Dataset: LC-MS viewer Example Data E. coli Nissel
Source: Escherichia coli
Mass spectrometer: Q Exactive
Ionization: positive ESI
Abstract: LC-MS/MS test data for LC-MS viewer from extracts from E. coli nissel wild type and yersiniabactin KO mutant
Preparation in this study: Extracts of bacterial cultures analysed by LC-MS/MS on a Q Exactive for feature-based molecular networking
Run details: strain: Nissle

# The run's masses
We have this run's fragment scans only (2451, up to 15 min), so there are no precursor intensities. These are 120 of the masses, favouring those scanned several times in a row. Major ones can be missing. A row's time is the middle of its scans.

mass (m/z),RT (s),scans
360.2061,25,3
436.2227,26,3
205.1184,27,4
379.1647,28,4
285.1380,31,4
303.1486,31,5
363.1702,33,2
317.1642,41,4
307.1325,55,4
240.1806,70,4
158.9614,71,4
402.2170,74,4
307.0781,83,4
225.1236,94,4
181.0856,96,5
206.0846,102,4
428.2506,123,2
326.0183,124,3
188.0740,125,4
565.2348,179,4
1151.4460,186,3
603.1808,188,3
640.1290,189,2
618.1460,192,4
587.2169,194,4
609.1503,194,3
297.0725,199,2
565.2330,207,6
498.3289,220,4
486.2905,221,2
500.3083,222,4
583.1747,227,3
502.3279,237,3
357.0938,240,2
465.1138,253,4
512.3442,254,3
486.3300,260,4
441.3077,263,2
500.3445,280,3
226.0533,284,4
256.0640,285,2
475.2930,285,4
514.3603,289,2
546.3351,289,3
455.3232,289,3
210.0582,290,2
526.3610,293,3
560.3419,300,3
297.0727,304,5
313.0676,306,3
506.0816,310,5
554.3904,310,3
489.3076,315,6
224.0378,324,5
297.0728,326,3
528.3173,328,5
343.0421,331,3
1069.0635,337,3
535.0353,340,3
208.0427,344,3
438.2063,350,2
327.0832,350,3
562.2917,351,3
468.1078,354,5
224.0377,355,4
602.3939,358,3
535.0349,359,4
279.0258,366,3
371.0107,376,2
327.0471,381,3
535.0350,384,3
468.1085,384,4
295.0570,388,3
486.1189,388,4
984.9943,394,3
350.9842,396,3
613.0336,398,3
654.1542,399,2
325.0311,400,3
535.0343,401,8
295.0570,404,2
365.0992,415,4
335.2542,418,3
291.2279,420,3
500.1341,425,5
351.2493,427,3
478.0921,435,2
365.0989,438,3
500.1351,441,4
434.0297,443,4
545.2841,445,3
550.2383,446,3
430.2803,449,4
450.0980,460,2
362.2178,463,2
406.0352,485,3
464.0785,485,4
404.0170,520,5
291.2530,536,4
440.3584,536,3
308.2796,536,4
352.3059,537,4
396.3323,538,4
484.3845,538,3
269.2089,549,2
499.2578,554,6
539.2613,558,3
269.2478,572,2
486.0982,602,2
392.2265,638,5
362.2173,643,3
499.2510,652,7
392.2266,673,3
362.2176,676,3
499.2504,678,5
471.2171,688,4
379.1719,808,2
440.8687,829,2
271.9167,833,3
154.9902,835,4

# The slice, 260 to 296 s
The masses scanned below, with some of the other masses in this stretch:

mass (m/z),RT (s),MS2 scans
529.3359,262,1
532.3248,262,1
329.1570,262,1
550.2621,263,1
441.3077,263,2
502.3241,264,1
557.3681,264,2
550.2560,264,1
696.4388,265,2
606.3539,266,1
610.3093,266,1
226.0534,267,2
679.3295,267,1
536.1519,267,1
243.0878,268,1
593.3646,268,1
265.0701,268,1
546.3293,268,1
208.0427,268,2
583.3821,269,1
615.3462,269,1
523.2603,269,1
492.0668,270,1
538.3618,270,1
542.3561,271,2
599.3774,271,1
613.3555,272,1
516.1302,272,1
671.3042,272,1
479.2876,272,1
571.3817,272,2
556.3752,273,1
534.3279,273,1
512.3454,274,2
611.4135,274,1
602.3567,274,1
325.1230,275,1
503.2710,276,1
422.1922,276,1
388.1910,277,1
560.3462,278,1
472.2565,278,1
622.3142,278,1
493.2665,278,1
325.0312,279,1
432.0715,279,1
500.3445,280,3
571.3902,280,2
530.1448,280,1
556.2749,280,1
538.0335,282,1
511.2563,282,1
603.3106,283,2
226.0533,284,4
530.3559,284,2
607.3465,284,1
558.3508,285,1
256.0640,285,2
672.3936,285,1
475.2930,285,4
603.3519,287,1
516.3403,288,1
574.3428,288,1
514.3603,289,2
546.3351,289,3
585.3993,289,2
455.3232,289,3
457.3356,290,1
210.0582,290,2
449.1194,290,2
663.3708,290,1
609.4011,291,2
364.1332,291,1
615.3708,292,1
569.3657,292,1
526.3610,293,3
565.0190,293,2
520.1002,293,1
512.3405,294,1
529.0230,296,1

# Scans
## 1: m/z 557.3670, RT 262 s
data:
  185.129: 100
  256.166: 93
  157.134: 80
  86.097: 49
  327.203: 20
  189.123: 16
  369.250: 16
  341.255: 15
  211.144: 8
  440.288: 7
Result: Likely formula C26H48N6O7 ([M+H]+, ion C26H49N6O7+). Confidence 0.99. Likely class: Polypeptides.
Assigned peaks:
440.288 = C21H38N5O5+
369.250 = C18H33N4O4+
341.255 = C17H33N4O3+
327.203 = C15H27N4O4+
256.166 = C12H22N3O3+
211.144 = C11H19N2O2+
189.123 = C8H17N2O3+
185.129 = C9H17N2O2+
157.134 = C8H17N2O+
86.097 = C5H12N+

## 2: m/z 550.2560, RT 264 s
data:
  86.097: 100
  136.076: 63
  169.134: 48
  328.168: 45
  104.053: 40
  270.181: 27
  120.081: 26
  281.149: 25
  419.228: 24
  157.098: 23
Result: Small ions: 169.134 C9H17N2O+, 120.081 C8H10N+, 86.097 C5H12N+.

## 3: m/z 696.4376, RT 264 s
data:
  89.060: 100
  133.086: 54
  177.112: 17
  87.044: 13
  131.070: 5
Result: [M+NH4]+ of C30H62O16, probably HO-PEG15-OH, OCCOCCOCCOCCOCCOCCOCCOCCOCCOCCOCCOCCOCCOCCOCCO. Confidence 0.89.
Ranked candidates for C30H62O16 [M+NH4]+:
HO-PEG15-OH, OCCOCCOCCOCCOCCOCCOCCOCCOCCOCCOCCOCCOCCOCCOCCO (0.89)
something else (0.11)
Assigned peaks:
177.112 = C8H17O4+ from *CCOCCOCCOCCO
133.086 = C6H13O3+ from *CCOCCOCCO
131.070 = C6H11O3+
89.060 = C4H9O2+ from *CCOCCO
87.044 = C4H7O2+

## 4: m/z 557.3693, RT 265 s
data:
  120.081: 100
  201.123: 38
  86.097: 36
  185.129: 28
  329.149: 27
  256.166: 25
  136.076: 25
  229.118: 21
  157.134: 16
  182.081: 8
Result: Likely formula C26H48N6O7 ([M+H]+, ion C26H49N6O7+). A better scan would help confirm this. Confidence 0.85.
Assigned peaks:
256.166 = C12H22N3O3+
229.118 = C10H17N2O4+
201.123 = C9H17N2O3+
185.129 = C9H17N2O2+
182.081 = C9H12NO3+
157.134 = C8H17N2O+
136.076 = C8H10NO+
120.081 = C8H10N+
86.097 = C5H12N+

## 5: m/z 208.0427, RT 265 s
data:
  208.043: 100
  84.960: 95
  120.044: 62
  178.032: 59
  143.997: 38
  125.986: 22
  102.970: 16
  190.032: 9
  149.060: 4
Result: Likely formula C10H9NO2S ([M+H]+, ion C10H10NO2S+).

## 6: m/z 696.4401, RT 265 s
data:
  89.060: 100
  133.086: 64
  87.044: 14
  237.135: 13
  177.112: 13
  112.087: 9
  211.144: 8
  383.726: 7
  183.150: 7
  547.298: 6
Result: [M+NH4]+ of C30H62O16, probably HO-PEG15-OH, OCCOCCOCCOCCOCCOCCOCCOCCOCCOCCOCCOCCOCCOCCOCCO. Confidence 0.85. Likely class: Organooxygen compounds.
Ranked candidates for C30H62O16 [M+NH4]+:
HO-PEG15-OH, OCCOCCOCCOCCOCCOCCOCCOCCOCCOCCOCCOCCOCCOCCOCCO (0.85)
something else (0.15)
Assigned peaks:
237.135 = C13H19NO3+•
177.112 = C8H17O4+ from *CCOCCOCCOCCO
133.086 = C6H13O3+ from *CCOCCOCCO
89.060 = C4H9O2+ from *CCOCCO
87.044 = C4H7O2+

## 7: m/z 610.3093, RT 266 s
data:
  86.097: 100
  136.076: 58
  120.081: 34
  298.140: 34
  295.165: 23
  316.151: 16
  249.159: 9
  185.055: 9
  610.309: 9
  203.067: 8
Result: Small ions: 120.081 C8H10N+, 86.097 C5H12N+.

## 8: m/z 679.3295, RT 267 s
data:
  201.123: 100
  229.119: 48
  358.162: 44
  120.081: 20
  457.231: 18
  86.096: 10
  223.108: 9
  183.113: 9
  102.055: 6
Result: Small ions: 120.081 C8H10N+, 102.055 C4H8NO2+, 86.096 C5H12N+.

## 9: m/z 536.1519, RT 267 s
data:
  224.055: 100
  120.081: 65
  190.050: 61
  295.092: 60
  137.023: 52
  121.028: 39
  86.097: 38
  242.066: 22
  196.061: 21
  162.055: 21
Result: Small ions: 120.081 C8H10N+, 86.097 C5H12N+. Tentative formulas, best first: C24H30N3O7S2+ 0.09.

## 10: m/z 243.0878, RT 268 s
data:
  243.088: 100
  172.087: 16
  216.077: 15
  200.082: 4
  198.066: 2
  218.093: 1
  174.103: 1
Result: Putatively lumichrome (C12H10N4O2, [M+H]+): Cc1cc2nc3nc(O)nc(O)c3nc2cc1C.
Assigned peaks:
243.088 = C12H11N4O2+ precursor
216.077 = C11H10N3O2+
200.082 = C11H10N3O+
198.066 = C11H8N3O+
172.087 = C10H10N3+

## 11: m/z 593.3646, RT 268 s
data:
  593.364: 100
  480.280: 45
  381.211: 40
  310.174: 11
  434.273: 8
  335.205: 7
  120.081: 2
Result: Tentative composition C27H50N6NaO7+. Confidence 0.51.
Assigned peaks:
593.364 = C27H50N6NaO7+ precursor
434.273 = C20H37N5NaO4+
310.174 = C13H25N3NaO4+
120.081 = C8H10N+

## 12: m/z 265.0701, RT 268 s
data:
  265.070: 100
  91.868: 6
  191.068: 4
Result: Comes out with scan 10, and the two masses fit one molecule, C12H10N4O2, as [M+H]+ there and [M+Na]+ here. That would make the ion C12H10N4NaO2+.

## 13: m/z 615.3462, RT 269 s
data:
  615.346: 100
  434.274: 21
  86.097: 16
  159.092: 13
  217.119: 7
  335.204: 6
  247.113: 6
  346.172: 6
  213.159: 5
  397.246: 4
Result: Small ions: 159.092 C10H11N2+, 86.097 C5H12N+.

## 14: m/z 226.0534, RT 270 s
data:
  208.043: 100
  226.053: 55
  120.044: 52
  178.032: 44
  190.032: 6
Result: Likely formula C10H11NO3S ([M+H]+, ion C10H12NO3S+). Confidence 0.96.
Ranked candidates for C10H11NO3S [M+H]+:
OCC1N=C(c2ccccc2O)SC1O (in silico) (0.05)
Oc1ccccc1C1=NC(C(O)O)CS1 (in silico) (0.04)
OCC1(O)CSC(c2ccccc2O)=N1 (in silico) (0.03)
something else (0.88)
Assigned peaks:
226.053 = C10H12NO3S+ precursor
208.043 = C10H10NO2S+
190.032 = C10H8NOS+
178.032 = C9H8NOS+
120.044 = C7H6NO+

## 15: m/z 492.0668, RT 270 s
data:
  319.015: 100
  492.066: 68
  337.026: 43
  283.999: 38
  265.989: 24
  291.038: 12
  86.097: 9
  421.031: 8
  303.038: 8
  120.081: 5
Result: Small ions: 120.081 C8H10N+, 86.097 C5H12N+.

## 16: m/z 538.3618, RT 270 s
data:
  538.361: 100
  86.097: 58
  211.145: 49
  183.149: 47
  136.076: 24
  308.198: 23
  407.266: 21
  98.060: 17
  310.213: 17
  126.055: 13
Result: Small ions: 86.097 C5H12N+.

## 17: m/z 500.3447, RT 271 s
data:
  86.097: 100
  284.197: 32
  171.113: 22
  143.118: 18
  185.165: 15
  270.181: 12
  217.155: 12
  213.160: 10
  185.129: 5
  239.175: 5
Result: Likely formula C24H45N5O6 ([M+H]+, ion C24H46N5O6+). Confidence 0.99.
Assigned peaks:
284.197 = C14H26N3O3+
270.181 = C13H24N3O3+
239.175 = C13H23N2O2+
217.155 = C10H21N2O3+
213.160 = C11H21N2O2+
185.165 = C10H21N2O+
185.129 = C9H17N2O2+
171.113 = C8H15N2O2+
143.118 = C7H15N2O+
86.097 = C5H12N+

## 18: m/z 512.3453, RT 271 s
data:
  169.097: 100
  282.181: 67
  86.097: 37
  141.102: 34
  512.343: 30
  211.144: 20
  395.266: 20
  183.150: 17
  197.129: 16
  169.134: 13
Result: Likely formula C25H45N5O6 ([M+H]+, ion C25H46N5O6+). Confidence 0.96. Likely class: Polypeptides.
Assigned peaks:
512.343 = C25H46N5O6+ precursor
395.266 = C20H35N4O4+
282.181 = C14H24N3O3+
211.144 = C11H19N2O2+
197.129 = C10H17N2O2+
183.150 = C10H19N2O+
169.134 = C9H17N2O+
169.097 = C8H13N2O2+
141.102 = C7H13N2O+
86.097 = C5H12N+

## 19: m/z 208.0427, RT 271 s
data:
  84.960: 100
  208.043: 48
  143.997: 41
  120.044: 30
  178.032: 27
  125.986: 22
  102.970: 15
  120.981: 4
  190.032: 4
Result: Likely calcium adduct ion: CaC4H14N3O2S+. Confidence 0.56.

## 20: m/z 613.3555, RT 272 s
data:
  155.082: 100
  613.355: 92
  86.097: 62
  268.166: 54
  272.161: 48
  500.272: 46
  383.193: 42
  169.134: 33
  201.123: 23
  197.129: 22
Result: Likely formula C28H48N6O9 ([M+H]+, ion C28H49N6O9+). Confidence 0.82.
Assigned peaks:
613.355 = C28H49N6O9+ precursor
500.272 = C22H38N5O8+
383.193 = C17H27N4O6+
272.161 = C12H22N3O4+
268.166 = C13H22N3O3+
201.123 = C9H17N2O3+
197.129 = C10H17N2O2+
169.134 = C9H17N2O+
155.082 = C7H11N2O2+
86.097 = C5H12N+

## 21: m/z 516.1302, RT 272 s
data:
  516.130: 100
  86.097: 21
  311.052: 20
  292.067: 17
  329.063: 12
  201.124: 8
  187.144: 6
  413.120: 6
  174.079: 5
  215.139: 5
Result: Small ions: 86.097 C5H12N+.

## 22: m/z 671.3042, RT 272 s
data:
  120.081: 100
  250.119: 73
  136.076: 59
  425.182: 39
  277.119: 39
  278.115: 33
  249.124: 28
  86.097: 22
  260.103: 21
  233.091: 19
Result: Likely formula C32H42N6O10 ([M+H]+, ion C32H43N6O10+). Confidence 0.85.
Ranked candidates for C32H42N6O10 [M+H]+:
CC(C)C(NC(=O)C(CCC(=O)O)NC(=O)C(Cc1ccccc1)NC(=O)C(Cc1ccc(O)cc1)NC(=O)C(N)CC(N)=O)C(=O)O (in silico) (0.17)
something else (0.83)
Assigned peaks:
260.103 = C13H14N3O3+
250.119 = C12H16N3O3+
249.124 = C13H17N2O3+
233.091 = C12H13N2O3+
136.076 = C8H10NO+
120.081 = C8H10N+
86.097 = C5H12N+

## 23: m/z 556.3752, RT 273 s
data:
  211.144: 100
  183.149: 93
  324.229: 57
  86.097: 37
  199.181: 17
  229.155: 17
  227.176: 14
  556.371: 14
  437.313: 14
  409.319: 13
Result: Small ions: 86.097 C5H12N+. Tentative formulas, best first: C32H50N3O5+ 0.20.

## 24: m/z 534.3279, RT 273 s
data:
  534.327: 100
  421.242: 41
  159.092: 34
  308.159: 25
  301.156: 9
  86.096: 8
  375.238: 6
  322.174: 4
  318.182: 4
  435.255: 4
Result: Comes out with scan 18, and the two masses fit one molecule, C25H45N5O6, as [M+H]+ there and [M+Na]+ here. From this scan alone: Small ions: 159.092 C10H11N2+, 86.096 C5H12N+.

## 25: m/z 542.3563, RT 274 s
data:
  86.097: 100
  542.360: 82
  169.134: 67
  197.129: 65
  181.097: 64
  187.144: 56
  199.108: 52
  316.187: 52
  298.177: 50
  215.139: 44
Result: Small ions: 169.134 C9H17N2O+, 86.097 C5H12N+. Tentative formulas, best first: C26H48N5O7+ 0.17.

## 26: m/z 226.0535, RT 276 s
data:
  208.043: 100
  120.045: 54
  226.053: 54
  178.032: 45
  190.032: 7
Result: Likely formula C10H11NO3S ([M+H]+, ion C10H12NO3S+). Confidence 0.96.
Ranked candidates for C10H11NO3S [M+H]+:
OCC1N=C(c2ccccc2O)SC1O (in silico) (0.05)
Oc1ccccc1C1=NC(C(O)O)CS1 (in silico) (0.04)
OCC1(O)CSC(c2ccccc2O)=N1 (in silico) (0.03)
something else (0.88)
Assigned peaks:
226.053 = C10H12NO3S+ precursor
208.043 = C10H10NO2S+
190.032 = C10H8NOS+
178.032 = C9H8NOS+
120.045 = C7H6NO+

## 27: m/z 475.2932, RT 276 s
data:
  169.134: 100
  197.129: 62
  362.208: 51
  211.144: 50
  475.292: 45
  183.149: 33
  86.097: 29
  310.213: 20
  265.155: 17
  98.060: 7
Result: Likely formula C25H38N4O5 ([M+H]+, ion C25H39N4O5+). Confidence 0.99. Likely class: Polypeptides.
Ranked candidates for C25H38N4O5 [M+H]+:
CC(C)CC(N)C(=O)N1CCCC1C(=O)NC(C(=O)NC(Cc1ccccc1)C(=O)O)C(C)C (in silico) (0.09)
CCC(C)C(N)C(=O)N1CCCC1C(=O)NC(C(=O)NC(Cc1ccccc1)C(=O)O)C(C)C (in silico) (0.08)
something else (0.83)
Assigned peaks:
475.292 = C25H39N4O5+ precursor
362.208 = C19H28N3O4+
310.213 = C16H28N3O3+
265.155 = C14H21N2O3+
211.144 = C11H19N2O2+
197.129 = C10H17N2O2+
183.149 = C10H19N2O+
169.134 = C9H17N2O+
98.060 = C5H8NO+
86.097 = C5H12N+

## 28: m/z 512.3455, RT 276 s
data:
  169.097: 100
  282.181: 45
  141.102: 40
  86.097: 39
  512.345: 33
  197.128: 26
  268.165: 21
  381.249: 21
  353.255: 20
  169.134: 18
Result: Likely formula C25H45N5O6 ([M+H]+, ion C25H46N5O6+). Confidence 0.98. Likely class: Polypeptides.
Assigned peaks:
512.345 = C25H46N5O6+ precursor
381.249 = C19H33N4O4+
353.255 = C18H33N4O3+
282.181 = C14H24N3O3+
268.165 = C13H22N3O3+
197.128 = C10H17N2O2+
169.134 = C9H17N2O+
169.097 = C8H13N2O2+
141.102 = C7H13N2O+
86.097 = C5H12N+

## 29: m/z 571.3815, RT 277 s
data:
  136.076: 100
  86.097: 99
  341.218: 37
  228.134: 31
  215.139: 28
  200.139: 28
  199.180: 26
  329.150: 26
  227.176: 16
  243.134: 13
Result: Composition C27H51N6O7+; not identified further. This ion alone may not settle the call. Confidence 0.92.
Assigned peaks:
341.218 = C16H29N4O4+
228.134 = C10H18N3O3+
227.176 = C12H23N2O2+
215.139 = C10H19N2O3+
200.139 = C9H18N3O2+
199.180 = C11H23N2O+
136.076 = C8H10NO+
86.097 = C5H12N+

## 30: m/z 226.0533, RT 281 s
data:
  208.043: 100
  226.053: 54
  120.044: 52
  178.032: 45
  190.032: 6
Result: Likely formula C10H11NO3S ([M+H]+, ion C10H12NO3S+). Confidence 0.96.
Ranked candidates for C10H11NO3S [M+H]+:
OCC1N=C(c2ccccc2O)SC1O (in silico) (0.05)
Oc1ccccc1C1=NC(C(O)O)CS1 (in silico) (0.04)
OCC1(O)CSC(c2ccccc2O)=N1 (in silico) (0.03)
something else (0.88)
Assigned peaks:
226.053 = C10H12NO3S+ precursor
208.043 = C10H10NO2S+
190.032 = C10H8NOS+
178.032 = C9H8NOS+
120.044 = C7H6NO+

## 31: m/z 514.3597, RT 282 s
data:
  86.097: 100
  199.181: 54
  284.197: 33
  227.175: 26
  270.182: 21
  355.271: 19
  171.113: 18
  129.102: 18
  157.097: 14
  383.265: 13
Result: Likely formula C25H47N5O6 ([M+H]+, ion C25H48N5O6+). Confidence 0.99.
Assigned peaks:
383.265 = C19H35N4O4+
355.271 = C18H35N4O3+
284.197 = C14H26N3O3+
270.182 = C13H24N3O3+
227.175 = C12H23N2O2+
199.181 = C11H23N2O+
171.113 = C8H15N2O2+
157.097 = C7H13N2O2+
129.102 = C6H13N2O+
86.097 = C5H12N+

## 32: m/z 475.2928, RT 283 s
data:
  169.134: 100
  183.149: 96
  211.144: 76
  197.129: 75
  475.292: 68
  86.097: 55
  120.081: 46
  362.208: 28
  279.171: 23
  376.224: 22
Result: Likely formula C25H38N4O5 ([M+H]+, ion C25H39N4O5+). Confidence 0.99. Likely class: Polypeptides.
Ranked candidates for C25H38N4O5 [M+H]+:
CC(C)CC(N)C(=O)N1CCCC1C(=O)NC(C(=O)NC(Cc1ccccc1)C(=O)O)C(C)C (in silico) (0.09)
CCC(C)C(N)C(=O)N1CCCC1C(=O)NC(C(=O)NC(Cc1ccccc1)C(=O)O)C(C)C (in silico) (0.08)
something else (0.83)
Assigned peaks:
475.292 = C25H39N4O5+ precursor
376.224 = C20H30N3O4+
362.208 = C19H28N3O4+
279.171 = C15H23N2O3+
211.144 = C11H19N2O2+
197.129 = C10H17N2O2+
183.149 = C10H19N2O+
169.134 = C9H17N2O+
120.081 = C8H10N+
86.097 = C5H12N+

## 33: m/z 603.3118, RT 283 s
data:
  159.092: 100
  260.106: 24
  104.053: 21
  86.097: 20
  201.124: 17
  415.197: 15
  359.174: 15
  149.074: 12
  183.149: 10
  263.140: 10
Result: Tentative composition C29H43N6O8+. Confidence 0.58.
Assigned peaks:
415.197 = C21H27N4O5+
359.174 = C20H25NO5+•
263.140 = C14H19N2O3+
260.106 = C18H14NO+
201.124 = C9H17N2O3+
183.149 = C10H19N2O+
159.092 = C10H11N2+
86.097 = C5H12N+

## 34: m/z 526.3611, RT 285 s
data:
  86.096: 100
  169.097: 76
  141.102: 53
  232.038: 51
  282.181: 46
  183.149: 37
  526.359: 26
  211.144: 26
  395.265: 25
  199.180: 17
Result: Likely formula C26H47N5O6 ([M+H]+, ion C26H48N5O6+). Confidence 0.96. Likely class: Polypeptides.
Ranked candidates for C26H47N5O6 [M+H]+:
CC(C)CC(N)C(=O)N1CCCC1C(=O)NC(C)C(=O)NC(CC(C)C)C(=O)NC(CC(C)C)C(=O)O (0.12)
something else (0.88)
Assigned peaks:
526.359 = C26H48N5O6+ precursor
395.265 = C20H35N4O4+
282.181 = C14H24N3O3+
211.144 = C11H19N2O2+
199.180 = C11H23N2O+
183.149 = C10H19N2O+
169.097 = C8H13N2O2+
141.102 = C7H13N2O+
86.096 = C5H12N+

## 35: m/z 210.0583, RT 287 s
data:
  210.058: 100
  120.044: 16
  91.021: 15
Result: [M+H]+ of C10H11NO2S; best candidate, uncertain: Aerugine, OCC1CSC(c2ccccc2O)=N1. Confidence 0.61. Likely class: Phenols.
Ranked candidates for C10H11NO2S [M+H]+:
Aerugine, OCC1CSC(c2ccccc2O)=N1 (0.61)
something else (0.39)
Assigned peaks:
210.058 = C10H12NO2S+ precursor
120.044 = C7H6NO+
91.021 = C3H7OS+

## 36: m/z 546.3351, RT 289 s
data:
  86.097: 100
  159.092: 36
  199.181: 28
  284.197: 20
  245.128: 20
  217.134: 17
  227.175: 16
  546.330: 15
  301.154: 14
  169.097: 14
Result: Small ions: 159.092 C10H11N2+, 86.097 C5H12N+. Tentative formulas, best first: C30H48N3O4S+ 0.12. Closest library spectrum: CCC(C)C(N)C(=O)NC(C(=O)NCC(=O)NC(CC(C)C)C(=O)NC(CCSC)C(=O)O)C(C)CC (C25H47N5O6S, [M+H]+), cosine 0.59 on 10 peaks; too weak to name it.

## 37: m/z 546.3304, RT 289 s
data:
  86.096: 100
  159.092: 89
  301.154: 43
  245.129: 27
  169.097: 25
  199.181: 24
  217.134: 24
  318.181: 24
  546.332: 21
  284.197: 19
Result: Likely formula C28H43N5O6 ([M+H]+, ion C28H44N5O6+). Confidence 0.74.
Assigned peaks:
546.332 = C28H44N5O6+ precursor
318.181 = C17H24N3O3+
301.154 = C17H21N2O3+
284.197 = C14H26N3O3+
245.129 = C14H17N2O2+
217.134 = C13H17N2O+
199.181 = C11H23N2O+
169.097 = C8H13N2O2+
159.092 = C10H11N2+
86.096 = C5H12N+

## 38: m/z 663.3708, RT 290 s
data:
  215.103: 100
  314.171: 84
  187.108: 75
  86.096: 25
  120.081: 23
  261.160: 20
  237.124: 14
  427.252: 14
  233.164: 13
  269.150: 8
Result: Small ions: 120.081 C8H10N+, 86.096 C5H12N+.

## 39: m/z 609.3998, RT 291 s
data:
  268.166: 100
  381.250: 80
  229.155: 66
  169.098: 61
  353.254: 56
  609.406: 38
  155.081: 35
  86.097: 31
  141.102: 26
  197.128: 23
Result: Small ions: 86.097 C5H12N+.

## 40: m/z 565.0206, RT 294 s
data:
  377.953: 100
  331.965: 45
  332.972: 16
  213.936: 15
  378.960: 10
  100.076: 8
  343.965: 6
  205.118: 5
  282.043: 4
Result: Likely inorganic or metal-containing ion. Confidence 0.80.

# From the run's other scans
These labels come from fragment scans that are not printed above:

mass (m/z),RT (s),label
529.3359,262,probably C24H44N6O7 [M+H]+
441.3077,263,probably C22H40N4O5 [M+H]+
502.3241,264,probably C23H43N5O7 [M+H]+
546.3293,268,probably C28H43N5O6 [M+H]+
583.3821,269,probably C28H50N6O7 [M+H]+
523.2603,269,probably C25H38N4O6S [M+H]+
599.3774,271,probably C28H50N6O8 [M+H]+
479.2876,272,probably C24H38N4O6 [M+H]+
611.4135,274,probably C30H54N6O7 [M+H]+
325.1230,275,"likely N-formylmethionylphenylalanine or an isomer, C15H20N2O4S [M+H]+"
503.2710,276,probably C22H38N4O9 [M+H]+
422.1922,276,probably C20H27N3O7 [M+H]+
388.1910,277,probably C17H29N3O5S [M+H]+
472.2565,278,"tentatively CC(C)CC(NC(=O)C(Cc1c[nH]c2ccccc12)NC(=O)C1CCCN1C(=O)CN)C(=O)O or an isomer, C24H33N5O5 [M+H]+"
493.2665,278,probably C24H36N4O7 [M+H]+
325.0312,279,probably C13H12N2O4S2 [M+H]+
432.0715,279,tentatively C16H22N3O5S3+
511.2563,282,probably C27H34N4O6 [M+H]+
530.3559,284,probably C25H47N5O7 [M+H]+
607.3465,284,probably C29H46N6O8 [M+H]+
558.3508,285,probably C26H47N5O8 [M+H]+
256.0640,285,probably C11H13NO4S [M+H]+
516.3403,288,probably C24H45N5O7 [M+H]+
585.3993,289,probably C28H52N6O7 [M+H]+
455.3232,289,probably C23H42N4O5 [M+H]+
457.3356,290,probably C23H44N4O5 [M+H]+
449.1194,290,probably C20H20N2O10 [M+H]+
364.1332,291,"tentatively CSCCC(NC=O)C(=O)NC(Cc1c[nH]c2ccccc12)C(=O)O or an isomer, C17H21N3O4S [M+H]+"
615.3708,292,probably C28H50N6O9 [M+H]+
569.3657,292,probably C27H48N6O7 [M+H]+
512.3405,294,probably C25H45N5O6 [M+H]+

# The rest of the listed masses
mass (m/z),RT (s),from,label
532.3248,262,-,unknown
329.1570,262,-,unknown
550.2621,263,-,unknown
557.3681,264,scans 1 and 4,probably C26H48N6O7 [M+H]+
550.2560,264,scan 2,unknown
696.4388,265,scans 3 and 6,"likely HO-PEG15-OH, C30H62O16 [M+NH4]+, usually a lab contaminant"
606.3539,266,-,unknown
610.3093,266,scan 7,unknown
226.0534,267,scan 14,probably C10H11NO3S [M+H]+
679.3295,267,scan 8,unknown
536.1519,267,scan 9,unknown
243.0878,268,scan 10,"putatively lumichrome, C12H10N4O2 [M+H]+"
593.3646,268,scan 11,tentatively C27H50N6NaO7+
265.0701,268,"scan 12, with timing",probably [M+Na]+ of the molecule that gives 243.0878 (putatively lumichrome)
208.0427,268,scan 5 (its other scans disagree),probably C10H9NO2S [M+H]+
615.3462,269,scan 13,unknown
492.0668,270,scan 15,unknown
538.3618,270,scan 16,unknown
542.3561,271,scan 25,unknown
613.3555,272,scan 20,probably C28H48N6O9 [M+H]+
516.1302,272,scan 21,unknown
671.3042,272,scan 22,probably C32H42N6O10 [M+H]+
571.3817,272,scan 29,probably C27H51N6O7+
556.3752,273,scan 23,unknown
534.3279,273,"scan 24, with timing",probably [M+Na]+ of the molecule that gives 512.3454 (C25H45N5O6)
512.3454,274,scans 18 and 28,probably C25H45N5O6 [M+H]+
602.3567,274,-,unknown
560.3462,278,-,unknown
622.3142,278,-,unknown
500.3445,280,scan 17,probably C24H45N5O6 [M+H]+
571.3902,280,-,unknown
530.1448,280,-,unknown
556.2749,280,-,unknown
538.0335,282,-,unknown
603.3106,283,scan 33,tentatively C29H43N6O8+
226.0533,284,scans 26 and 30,probably C10H11NO3S [M+H]+
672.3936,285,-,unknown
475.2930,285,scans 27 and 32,probably C25H38N4O5 [M+H]+
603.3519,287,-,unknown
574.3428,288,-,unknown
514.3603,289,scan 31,probably C25H47N5O6 [M+H]+
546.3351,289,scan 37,probably C28H43N5O6 [M+H]+
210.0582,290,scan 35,"tentatively Aerugine, C10H11NO2S [M+H]+"
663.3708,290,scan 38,unknown
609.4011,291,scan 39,unknown
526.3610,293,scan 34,probably C26H47N5O6 [M+H]+
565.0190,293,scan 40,probably an inorganic or metal-containing ion
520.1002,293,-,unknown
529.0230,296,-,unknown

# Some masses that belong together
- At 268 s, 2 masses probably come from one molecule, putatively lumichrome (C12H10N4O2): 243.0878 [M+H]+ and 265.0701 [M+Na]+.
- At 274 s, 2 masses probably come from one molecule, C25H45N5O6: 512.3454 [M+H]+ and 534.3279 [M+Na]+.